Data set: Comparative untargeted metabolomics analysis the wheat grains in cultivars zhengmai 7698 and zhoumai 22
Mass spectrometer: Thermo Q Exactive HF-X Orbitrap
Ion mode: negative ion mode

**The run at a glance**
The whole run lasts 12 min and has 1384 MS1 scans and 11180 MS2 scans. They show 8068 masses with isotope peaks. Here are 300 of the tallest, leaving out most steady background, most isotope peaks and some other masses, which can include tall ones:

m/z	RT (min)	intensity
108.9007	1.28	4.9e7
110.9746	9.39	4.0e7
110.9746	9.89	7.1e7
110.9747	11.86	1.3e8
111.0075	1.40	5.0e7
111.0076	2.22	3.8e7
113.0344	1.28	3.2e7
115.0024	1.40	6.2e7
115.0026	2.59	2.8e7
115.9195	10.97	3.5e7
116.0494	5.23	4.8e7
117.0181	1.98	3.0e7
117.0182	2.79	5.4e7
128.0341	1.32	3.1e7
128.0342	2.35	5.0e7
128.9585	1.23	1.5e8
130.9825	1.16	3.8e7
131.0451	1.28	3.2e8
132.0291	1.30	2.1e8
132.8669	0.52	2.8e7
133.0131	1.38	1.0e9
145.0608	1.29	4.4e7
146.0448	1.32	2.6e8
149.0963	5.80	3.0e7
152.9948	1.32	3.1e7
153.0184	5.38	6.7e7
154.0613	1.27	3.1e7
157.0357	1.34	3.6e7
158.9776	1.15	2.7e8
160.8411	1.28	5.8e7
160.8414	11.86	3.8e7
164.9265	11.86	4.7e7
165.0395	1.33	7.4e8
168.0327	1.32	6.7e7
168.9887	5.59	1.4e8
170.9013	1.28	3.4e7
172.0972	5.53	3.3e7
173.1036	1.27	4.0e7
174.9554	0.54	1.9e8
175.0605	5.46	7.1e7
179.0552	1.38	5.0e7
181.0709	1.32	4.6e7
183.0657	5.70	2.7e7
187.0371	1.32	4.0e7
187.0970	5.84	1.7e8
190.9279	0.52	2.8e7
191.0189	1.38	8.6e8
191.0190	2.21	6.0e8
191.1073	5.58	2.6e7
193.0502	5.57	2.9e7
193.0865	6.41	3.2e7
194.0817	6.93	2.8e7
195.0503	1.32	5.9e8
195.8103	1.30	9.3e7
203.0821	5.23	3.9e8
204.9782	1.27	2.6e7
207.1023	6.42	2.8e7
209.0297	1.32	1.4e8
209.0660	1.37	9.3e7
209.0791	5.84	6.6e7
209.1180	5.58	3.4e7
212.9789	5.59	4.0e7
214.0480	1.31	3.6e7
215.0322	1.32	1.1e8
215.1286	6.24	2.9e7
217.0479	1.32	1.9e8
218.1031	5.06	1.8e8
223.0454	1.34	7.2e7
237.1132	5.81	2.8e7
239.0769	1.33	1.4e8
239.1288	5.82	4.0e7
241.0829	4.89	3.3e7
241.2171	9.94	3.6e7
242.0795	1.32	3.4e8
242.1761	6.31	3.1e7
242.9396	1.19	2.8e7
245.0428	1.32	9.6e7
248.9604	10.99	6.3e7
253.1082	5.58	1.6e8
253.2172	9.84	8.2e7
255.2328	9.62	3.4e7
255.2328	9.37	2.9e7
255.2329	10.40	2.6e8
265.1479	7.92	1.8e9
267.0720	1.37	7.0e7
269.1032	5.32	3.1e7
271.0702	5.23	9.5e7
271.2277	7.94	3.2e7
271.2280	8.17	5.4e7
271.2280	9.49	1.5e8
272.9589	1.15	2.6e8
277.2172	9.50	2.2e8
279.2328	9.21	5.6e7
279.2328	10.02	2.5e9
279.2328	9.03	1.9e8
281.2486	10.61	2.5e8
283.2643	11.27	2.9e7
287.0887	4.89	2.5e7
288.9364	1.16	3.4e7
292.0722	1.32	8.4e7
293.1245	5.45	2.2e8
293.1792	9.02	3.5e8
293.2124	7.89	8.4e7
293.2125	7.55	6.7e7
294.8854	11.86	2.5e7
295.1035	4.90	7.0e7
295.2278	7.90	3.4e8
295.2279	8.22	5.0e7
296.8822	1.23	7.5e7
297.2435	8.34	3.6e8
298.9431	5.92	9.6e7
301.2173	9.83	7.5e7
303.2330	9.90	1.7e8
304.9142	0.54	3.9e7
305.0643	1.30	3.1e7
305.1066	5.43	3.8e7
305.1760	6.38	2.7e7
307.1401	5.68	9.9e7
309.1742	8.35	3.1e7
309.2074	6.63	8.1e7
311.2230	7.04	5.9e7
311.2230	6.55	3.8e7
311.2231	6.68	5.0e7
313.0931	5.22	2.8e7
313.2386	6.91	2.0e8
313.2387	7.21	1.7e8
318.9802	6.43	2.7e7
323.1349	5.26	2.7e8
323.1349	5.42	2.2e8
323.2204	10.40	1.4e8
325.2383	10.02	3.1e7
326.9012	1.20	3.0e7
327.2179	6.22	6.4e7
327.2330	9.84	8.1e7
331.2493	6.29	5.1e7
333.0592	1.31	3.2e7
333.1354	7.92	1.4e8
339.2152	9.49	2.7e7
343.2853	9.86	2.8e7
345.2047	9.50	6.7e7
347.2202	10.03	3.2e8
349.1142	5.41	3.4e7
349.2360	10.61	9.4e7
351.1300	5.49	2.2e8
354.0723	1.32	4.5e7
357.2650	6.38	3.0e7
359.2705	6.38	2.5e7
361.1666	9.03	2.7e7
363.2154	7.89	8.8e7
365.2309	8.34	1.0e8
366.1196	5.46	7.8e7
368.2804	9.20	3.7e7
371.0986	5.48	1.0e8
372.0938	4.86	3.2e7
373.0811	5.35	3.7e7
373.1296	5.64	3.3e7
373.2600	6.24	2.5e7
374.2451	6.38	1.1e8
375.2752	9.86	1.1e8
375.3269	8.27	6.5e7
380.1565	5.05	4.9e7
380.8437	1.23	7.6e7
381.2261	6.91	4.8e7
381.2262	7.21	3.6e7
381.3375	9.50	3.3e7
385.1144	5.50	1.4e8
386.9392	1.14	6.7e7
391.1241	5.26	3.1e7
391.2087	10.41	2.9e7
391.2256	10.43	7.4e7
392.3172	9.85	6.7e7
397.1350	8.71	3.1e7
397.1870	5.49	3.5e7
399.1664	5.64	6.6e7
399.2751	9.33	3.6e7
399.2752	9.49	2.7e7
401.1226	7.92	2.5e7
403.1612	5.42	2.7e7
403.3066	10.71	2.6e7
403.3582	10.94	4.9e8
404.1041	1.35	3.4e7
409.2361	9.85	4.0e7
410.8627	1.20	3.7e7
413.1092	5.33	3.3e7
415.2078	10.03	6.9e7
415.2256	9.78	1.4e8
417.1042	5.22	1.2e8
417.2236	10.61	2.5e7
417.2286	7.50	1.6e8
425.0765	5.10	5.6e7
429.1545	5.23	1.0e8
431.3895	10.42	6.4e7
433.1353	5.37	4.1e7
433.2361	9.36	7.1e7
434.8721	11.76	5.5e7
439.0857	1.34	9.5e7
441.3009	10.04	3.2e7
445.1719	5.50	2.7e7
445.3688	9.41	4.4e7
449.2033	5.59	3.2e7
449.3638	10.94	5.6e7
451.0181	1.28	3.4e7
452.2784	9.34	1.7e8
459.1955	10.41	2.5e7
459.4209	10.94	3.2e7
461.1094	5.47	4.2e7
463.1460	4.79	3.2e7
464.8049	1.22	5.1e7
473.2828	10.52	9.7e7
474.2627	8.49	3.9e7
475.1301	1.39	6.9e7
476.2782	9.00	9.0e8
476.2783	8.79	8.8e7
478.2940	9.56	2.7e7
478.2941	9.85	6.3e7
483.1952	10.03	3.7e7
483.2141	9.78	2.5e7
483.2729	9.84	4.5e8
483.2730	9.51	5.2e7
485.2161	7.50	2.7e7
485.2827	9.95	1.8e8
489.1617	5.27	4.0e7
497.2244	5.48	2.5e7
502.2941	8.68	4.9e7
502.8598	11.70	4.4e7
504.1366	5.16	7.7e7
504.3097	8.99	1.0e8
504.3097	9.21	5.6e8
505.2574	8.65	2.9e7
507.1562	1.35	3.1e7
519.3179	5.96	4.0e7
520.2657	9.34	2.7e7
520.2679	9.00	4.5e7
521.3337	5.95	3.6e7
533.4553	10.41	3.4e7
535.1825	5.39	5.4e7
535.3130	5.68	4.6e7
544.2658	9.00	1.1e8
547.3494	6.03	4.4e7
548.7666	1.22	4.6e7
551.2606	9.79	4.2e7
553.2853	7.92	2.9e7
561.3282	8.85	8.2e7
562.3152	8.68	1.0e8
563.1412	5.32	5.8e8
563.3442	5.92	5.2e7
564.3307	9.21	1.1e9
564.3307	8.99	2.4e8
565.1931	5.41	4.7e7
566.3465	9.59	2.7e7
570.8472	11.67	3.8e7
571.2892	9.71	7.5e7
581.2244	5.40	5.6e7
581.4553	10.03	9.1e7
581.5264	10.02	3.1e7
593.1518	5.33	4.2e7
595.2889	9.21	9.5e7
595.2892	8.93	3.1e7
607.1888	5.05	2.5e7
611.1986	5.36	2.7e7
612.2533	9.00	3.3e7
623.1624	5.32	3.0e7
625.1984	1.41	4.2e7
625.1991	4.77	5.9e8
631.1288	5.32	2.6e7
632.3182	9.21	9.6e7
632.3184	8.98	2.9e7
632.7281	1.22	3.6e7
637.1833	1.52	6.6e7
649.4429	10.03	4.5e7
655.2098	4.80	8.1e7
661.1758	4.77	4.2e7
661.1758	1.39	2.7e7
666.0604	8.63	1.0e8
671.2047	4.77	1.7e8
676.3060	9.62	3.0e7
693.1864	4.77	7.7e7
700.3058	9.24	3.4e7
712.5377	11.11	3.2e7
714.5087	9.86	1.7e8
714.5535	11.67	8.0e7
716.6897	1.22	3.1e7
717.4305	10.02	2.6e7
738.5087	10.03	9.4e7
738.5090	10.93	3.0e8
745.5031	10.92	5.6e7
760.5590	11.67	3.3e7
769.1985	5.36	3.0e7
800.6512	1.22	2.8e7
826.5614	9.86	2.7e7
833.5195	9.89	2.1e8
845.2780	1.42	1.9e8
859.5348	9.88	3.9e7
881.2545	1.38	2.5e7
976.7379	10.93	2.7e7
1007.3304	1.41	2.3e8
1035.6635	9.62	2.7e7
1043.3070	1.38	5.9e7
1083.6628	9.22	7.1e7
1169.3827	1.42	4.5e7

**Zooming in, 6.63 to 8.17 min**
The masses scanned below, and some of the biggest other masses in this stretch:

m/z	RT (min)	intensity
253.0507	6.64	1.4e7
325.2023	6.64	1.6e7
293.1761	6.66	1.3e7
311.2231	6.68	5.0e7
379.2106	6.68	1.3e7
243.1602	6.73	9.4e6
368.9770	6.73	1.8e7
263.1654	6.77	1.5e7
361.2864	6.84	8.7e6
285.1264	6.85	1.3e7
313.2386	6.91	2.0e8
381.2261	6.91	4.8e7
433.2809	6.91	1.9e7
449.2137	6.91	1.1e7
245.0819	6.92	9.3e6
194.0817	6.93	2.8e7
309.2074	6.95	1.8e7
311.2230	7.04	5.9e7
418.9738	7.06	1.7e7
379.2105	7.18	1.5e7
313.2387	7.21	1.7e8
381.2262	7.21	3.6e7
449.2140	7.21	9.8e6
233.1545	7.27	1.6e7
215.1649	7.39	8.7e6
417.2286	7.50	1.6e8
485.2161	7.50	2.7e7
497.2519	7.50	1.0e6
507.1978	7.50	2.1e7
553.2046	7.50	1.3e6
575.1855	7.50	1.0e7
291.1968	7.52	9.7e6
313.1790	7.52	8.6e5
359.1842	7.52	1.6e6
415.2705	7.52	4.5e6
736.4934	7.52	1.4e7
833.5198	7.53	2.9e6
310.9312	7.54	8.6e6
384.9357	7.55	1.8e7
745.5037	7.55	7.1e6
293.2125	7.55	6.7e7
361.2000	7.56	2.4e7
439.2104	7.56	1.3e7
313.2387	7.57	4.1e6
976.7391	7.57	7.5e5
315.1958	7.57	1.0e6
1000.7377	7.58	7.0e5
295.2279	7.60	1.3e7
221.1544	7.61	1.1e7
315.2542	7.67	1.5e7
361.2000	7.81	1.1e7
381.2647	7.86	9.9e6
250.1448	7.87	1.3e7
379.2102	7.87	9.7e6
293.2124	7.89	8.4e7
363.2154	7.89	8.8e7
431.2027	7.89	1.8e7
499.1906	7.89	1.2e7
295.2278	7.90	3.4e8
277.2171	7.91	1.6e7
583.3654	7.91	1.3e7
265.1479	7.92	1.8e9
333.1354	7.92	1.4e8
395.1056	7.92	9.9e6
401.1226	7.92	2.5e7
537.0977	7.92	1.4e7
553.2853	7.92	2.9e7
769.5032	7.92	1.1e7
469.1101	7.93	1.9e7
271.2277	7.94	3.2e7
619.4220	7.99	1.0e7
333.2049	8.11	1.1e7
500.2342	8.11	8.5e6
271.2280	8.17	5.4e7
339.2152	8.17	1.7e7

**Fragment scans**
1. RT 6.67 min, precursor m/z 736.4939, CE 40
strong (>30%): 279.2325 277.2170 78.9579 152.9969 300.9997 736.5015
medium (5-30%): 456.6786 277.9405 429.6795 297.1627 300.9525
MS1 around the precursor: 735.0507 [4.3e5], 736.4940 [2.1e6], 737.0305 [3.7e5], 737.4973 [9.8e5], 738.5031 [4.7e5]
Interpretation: C41H71NO8P-; most likely C41H72NO8P as [M-H]-. No structure assigned. Likely class: Glycerophospholipids.
Structure candidates for C41H72NO8P [M-H]-, most likely first: CCC=CCC=CCC=CCCCCCCCC(=O)OCC(O)COP(=O)(O)OCCNC(=O)CCCCCCCC=CCC=CCCCCC, p=0.29 | other, p=0.71
Peaks: 78.9579 = O3P- | 297.1627 = C23H21-

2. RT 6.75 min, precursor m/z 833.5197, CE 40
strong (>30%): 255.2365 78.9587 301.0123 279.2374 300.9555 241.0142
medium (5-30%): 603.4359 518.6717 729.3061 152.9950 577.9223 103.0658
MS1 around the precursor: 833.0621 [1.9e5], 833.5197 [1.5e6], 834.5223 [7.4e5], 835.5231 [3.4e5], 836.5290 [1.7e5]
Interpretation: Ion formula probably C43H78O13P-.

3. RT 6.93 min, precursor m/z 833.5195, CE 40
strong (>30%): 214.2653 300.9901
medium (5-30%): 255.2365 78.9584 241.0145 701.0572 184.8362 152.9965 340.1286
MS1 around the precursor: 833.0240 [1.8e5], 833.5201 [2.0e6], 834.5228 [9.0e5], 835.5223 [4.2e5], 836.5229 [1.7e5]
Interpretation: Ion formula probably C43H78O13P-. A better scan would help confirm this. Some main peaks are unassigned, so the spectrum may be mixed.

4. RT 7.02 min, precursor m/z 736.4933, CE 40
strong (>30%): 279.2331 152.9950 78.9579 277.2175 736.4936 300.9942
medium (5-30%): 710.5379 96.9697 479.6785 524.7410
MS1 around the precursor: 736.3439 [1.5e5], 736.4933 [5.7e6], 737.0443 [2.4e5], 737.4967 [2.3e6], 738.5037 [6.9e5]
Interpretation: Ion formula probably C41H71NO8P-. A better scan would help confirm this.

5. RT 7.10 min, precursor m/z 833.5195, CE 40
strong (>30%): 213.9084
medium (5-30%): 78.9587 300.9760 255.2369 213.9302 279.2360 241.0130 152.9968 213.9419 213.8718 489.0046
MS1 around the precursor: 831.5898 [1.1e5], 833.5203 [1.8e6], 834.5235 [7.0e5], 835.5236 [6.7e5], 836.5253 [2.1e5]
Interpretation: Ion formula probably C43H78O13P-. Some main peaks are unassigned, so the spectrum may be mixed.

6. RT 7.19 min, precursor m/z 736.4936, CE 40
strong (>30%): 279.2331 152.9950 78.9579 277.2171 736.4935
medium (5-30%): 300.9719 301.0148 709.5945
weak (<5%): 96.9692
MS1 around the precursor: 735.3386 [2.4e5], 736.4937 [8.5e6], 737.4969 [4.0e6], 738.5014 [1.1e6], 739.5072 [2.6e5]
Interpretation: Ion formula probably C41H71NO8P-. A better scan would help confirm this.

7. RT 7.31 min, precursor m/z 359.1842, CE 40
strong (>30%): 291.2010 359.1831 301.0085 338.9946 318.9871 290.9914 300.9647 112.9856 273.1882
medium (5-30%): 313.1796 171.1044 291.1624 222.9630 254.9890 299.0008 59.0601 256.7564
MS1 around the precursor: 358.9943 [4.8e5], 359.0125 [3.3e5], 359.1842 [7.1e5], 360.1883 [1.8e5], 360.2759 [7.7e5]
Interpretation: Ion formula probably C19H28NaO5-. Another ion of the same compound would help confirm this. Some main peaks are unassigned, so the spectrum may be mixed. The spectrum may be mixed.

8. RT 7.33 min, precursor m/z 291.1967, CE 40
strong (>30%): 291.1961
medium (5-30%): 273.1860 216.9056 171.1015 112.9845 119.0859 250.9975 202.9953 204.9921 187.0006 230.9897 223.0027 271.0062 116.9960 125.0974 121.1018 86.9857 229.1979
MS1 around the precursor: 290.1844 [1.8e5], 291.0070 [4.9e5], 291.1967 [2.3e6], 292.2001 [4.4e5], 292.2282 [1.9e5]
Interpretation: C18H27O3-; most likely C18H28O3 as [M-H]-. No structure assigned.

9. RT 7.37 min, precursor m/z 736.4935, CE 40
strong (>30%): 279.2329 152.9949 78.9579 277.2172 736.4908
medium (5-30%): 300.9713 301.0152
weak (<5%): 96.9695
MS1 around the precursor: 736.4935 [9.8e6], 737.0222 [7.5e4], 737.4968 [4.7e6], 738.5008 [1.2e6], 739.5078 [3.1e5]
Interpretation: The ion is C41H71NO8P-.

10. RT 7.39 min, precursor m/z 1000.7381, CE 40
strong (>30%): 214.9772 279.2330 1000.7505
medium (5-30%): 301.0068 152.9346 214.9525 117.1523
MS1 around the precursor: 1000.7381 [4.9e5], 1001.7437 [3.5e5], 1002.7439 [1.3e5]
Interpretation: Ion formula probably C59H103NO9P-.
Structure candidates for C59H104NO9P [M-H]-, most likely first: CCCCCC=CCC=CCC=CCC=CCCCC(=O)NCCOP(=O)(O)OCC(COC(=O)CCCCCCCCCCCCCCC)OC(=O)CCCCCCCC=CCC=CCCCCC, p=0.16 | CCCCCC=CCC=CCC=CCC=CCCCC(=O)NCCOP(=O)(O)OCC(COC(=O)CCCCCCCC=CC=CCCCCCC)OC(=O)CCCCCCCCCCCCCCC, p=0.07 | CCCCCC=CCC=CCC=CCC=CCCCC(=O)NCCOP(=O)(O)OCC(COC(=O)CCCCCCCC=CCC=CCCCCC)OC(=O)CCCCCCCCCCCCCCC, p=0.06 | CCC=CCC=CCC=CCCCCCCCC(=O)NCCOP(=O)(O)OCC(COC(=O)CCCCCCCC=CCC=CCCCCC)OC(=O)CCCCC=CCCCCCCCCCCC, p=0.05 | CCC=CCC=CCC=CCCCCCCCC(=O)NCCOP(=O)(O)OCC(COC(=O)CCCCCCCC=CCC=CCCCCC)OC(=O)CCCCCCCCCC=CCCCCCC, p=0.05 | other, p=0.61

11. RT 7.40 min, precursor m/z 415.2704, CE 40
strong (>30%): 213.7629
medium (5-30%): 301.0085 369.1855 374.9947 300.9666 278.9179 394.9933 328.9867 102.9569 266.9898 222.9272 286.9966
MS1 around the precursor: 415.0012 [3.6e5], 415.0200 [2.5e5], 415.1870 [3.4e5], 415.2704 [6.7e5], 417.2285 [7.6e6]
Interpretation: Ion formula probably C22H39O7-. A better scan would help confirm this. Some main peaks are unassigned, so the spectrum may be mixed. The spectrum may be mixed.

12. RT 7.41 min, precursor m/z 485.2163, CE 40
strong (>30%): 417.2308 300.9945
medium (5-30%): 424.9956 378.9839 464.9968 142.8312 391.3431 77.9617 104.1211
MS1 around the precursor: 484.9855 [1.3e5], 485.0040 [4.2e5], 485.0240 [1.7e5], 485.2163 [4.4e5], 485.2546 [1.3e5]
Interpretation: The ion is C25H34NaO8-. Another ion of the same compound would help confirm this. The spectrum may be mixed.

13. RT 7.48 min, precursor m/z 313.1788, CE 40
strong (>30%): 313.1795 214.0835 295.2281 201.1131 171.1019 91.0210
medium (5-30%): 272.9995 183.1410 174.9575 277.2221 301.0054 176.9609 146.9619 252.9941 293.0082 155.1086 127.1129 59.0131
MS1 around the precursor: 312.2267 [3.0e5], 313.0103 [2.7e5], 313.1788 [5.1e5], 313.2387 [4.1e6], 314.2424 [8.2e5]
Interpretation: Comes out with scan 8, and together they fit one molecule, C18H28O3, as [M-H]- there and [M+Na-2H]- here. So this ion is probably C18H26NaO3-.

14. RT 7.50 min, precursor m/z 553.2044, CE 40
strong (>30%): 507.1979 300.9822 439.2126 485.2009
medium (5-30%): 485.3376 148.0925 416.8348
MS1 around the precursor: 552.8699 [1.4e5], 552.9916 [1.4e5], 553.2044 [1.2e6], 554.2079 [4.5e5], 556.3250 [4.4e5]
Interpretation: Ranked ion formulas (unconfirmed): C26H37N2O7S2- 0.08.

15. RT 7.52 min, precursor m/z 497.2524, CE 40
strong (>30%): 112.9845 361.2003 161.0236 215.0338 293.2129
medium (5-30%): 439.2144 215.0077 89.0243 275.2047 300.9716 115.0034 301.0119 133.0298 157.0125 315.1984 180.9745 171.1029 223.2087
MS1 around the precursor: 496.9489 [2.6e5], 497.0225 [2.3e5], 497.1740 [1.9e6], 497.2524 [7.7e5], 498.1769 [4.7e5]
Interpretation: No confident match or formula. The spectrum may be mixed.

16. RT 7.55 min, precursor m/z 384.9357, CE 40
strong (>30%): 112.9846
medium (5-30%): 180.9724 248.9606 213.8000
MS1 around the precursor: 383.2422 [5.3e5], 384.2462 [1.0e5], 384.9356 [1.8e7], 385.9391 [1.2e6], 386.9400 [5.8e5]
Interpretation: Probably not a sample metabolite as such: salt cluster ion, C6O6F9Na2-.

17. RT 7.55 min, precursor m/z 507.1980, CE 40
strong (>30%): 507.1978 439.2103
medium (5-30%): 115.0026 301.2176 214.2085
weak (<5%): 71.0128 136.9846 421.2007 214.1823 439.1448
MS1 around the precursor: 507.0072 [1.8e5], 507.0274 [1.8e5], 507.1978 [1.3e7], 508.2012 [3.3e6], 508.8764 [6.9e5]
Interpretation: No annotation.

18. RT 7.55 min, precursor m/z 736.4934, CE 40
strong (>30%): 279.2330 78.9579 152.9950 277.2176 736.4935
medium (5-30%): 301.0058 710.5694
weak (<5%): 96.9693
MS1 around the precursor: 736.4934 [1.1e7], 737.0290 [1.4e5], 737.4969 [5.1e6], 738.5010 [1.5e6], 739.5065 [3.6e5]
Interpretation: Ion formula probably C41H71NO8P-. A better scan would help confirm this.

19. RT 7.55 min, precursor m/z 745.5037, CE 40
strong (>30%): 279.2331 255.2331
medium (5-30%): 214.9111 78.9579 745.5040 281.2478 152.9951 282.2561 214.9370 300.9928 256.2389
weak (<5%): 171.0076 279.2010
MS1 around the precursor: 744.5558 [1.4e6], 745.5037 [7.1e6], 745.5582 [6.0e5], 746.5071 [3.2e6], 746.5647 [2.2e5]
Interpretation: The ion is C40H74O10P-.

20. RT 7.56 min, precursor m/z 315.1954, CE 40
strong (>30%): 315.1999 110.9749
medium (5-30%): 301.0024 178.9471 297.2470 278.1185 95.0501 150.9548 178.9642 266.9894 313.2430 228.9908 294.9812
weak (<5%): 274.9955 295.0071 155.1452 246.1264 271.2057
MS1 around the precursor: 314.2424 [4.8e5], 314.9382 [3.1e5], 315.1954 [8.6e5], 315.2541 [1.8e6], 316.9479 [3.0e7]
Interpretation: No annotation. The spectrum may be mixed.

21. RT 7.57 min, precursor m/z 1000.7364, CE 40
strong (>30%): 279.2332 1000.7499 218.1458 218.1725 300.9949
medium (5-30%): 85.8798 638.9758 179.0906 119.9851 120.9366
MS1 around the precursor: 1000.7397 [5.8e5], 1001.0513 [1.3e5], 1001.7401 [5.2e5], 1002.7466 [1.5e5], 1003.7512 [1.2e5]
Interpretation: Ion formula probably C59H103NO9P-.

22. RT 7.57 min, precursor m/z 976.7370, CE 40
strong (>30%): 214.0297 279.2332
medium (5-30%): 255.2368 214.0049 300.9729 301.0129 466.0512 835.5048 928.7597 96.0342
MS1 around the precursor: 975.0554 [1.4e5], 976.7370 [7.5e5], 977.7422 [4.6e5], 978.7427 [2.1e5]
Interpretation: Ion formula probably C57H103NO9P-. A better scan would help confirm this.

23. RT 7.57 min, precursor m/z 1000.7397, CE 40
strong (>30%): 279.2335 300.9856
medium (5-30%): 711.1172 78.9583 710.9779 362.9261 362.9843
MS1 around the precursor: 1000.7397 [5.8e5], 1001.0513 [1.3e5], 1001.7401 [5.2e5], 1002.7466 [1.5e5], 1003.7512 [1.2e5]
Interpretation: Ion formula probably C59H103NO9P-. A better scan would help confirm this.

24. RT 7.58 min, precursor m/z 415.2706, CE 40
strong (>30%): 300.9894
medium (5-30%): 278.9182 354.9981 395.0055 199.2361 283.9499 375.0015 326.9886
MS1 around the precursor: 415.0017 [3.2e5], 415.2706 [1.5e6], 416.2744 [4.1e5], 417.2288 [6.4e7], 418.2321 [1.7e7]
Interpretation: Ion formula probably C22H39O7-. A better scan would help confirm this. Some main peaks are unassigned, so the spectrum may be mixed.

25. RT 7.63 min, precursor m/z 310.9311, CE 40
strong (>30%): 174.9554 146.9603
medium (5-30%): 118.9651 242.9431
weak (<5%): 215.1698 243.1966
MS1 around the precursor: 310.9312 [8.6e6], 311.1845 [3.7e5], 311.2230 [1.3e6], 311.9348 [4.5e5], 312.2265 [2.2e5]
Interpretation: Reads as inorganic or metal-containing ion.

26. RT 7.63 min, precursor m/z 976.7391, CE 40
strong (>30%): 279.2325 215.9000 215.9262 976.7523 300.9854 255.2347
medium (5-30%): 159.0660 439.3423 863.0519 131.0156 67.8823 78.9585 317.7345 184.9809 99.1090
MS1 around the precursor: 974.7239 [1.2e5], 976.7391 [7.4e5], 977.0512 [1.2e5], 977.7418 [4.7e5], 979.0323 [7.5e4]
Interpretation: Ion formula probably C57H103NO9P-. A better scan would help confirm this.

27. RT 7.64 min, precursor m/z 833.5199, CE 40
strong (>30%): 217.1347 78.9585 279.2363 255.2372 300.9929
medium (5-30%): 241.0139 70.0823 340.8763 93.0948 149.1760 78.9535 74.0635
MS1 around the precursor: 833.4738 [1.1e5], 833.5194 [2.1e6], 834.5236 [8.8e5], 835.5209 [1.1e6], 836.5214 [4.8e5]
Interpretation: Probably PI 34:2, C43H79O13P, as [M-H]-.

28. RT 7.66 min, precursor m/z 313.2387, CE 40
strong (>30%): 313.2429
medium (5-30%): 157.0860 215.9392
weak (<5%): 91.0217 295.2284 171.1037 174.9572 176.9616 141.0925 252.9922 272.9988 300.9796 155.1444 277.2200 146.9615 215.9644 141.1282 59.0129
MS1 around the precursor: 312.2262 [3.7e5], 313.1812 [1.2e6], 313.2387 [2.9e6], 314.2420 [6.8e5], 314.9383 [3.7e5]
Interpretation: No annotation.

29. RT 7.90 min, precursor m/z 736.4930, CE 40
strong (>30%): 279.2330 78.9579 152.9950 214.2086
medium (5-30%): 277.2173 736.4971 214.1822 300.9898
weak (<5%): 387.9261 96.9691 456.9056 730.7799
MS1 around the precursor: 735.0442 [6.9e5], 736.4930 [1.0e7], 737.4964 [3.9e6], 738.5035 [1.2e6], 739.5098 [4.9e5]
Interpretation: Ion formula probably C41H71NO8P-. A better scan would help confirm this.

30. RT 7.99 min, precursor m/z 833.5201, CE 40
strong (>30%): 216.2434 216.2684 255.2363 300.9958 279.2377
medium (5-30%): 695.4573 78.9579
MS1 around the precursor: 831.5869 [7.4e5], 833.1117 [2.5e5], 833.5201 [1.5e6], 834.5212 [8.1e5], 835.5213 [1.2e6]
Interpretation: Ion formula probably C43H78O13P-. Some main peaks are unassigned, so the spectrum may be mixed.

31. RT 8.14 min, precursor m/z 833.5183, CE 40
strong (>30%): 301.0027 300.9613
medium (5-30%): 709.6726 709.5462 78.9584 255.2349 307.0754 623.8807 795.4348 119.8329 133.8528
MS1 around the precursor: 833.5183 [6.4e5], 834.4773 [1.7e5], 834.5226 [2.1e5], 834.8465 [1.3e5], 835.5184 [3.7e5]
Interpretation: The ion is C43H78O13P-. A better scan would help confirm this.

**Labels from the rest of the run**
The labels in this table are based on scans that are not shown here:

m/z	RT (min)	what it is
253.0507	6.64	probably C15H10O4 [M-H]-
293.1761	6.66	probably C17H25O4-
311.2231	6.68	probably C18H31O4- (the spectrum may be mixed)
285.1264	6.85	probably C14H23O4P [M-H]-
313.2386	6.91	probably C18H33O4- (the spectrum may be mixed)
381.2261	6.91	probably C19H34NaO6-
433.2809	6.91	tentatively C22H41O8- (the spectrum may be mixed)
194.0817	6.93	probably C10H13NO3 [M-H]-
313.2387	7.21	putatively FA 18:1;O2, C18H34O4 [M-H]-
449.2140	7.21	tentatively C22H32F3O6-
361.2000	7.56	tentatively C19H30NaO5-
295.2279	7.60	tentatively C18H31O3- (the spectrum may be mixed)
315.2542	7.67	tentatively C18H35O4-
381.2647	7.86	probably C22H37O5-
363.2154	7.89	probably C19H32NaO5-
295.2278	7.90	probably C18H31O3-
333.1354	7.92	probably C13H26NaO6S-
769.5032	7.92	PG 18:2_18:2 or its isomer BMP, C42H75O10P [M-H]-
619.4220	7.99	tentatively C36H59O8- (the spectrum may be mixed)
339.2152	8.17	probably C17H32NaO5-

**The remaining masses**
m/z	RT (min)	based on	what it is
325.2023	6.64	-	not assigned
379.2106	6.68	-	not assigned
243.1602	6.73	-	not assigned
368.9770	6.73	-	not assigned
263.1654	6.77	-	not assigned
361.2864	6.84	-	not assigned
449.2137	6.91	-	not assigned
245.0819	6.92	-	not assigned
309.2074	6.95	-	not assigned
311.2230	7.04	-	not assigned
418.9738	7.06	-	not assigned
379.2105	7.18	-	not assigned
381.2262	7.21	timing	probably [M-H+HCOONa]- of the molecule that gives 313.2387 (putatively FA 18:1;O2)
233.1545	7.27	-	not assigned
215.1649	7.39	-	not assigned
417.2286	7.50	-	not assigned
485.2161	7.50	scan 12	probably C25H34NaO8- (the spectrum may be mixed)
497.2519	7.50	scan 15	not assigned
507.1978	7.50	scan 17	not assigned
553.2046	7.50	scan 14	not assigned
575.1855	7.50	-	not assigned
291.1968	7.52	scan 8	probably C18H28O3 [M-H]-
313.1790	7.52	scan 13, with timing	probably [M+Na-2H]- of the molecule that gives 291.1968 (C18H28O3)
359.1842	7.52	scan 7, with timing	probably [M-H+HCOONa]- of the molecule that gives 291.1968 (C18H28O3)
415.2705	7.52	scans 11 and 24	tentatively C22H39O7- (the spectrum may be mixed)
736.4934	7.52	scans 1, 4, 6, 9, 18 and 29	probably C41H72NO8P [M-H]-
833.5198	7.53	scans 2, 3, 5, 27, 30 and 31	likely PI 34:2, C43H79O13P [M-H]-
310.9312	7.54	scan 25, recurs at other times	probably an inorganic or metal-containing ion (perhaps background, or a peak's tail)
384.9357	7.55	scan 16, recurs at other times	probably a salt cluster ion (perhaps background, or a peak's tail)
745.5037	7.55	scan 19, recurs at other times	probably C40H74O10P- (perhaps background, or a peak's tail)
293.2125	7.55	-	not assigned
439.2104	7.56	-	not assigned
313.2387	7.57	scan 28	not assigned
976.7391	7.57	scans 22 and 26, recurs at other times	tentatively C57H103NO9P- (perhaps background, or a peak's tail)
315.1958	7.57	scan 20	not assigned
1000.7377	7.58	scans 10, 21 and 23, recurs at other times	tentatively C59H103NO9P- (perhaps background, or a peak's tail)
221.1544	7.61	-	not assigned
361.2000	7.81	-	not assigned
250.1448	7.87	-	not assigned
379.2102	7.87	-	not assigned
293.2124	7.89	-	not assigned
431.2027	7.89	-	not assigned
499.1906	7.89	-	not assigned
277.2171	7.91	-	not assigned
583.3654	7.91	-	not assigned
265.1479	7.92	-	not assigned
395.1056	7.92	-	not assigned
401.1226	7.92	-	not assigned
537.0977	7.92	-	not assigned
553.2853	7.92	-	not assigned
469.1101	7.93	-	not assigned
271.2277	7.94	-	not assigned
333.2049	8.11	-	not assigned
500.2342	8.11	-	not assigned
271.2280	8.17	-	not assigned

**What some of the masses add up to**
- At 7.21 min, 2 masses probably come from one molecule, putatively FA 18:1;O2 (C18H34O4): 313.2387 [M-H]- and 381.2262 [M-H+HCOONa]-.
- At 7.52 min, 3 masses probably come from one molecule, C18H28O3: 291.1968 [M-H]-, 313.1790 [M+Na-2H]- and 359.1842 [M-H+HCOONa]-.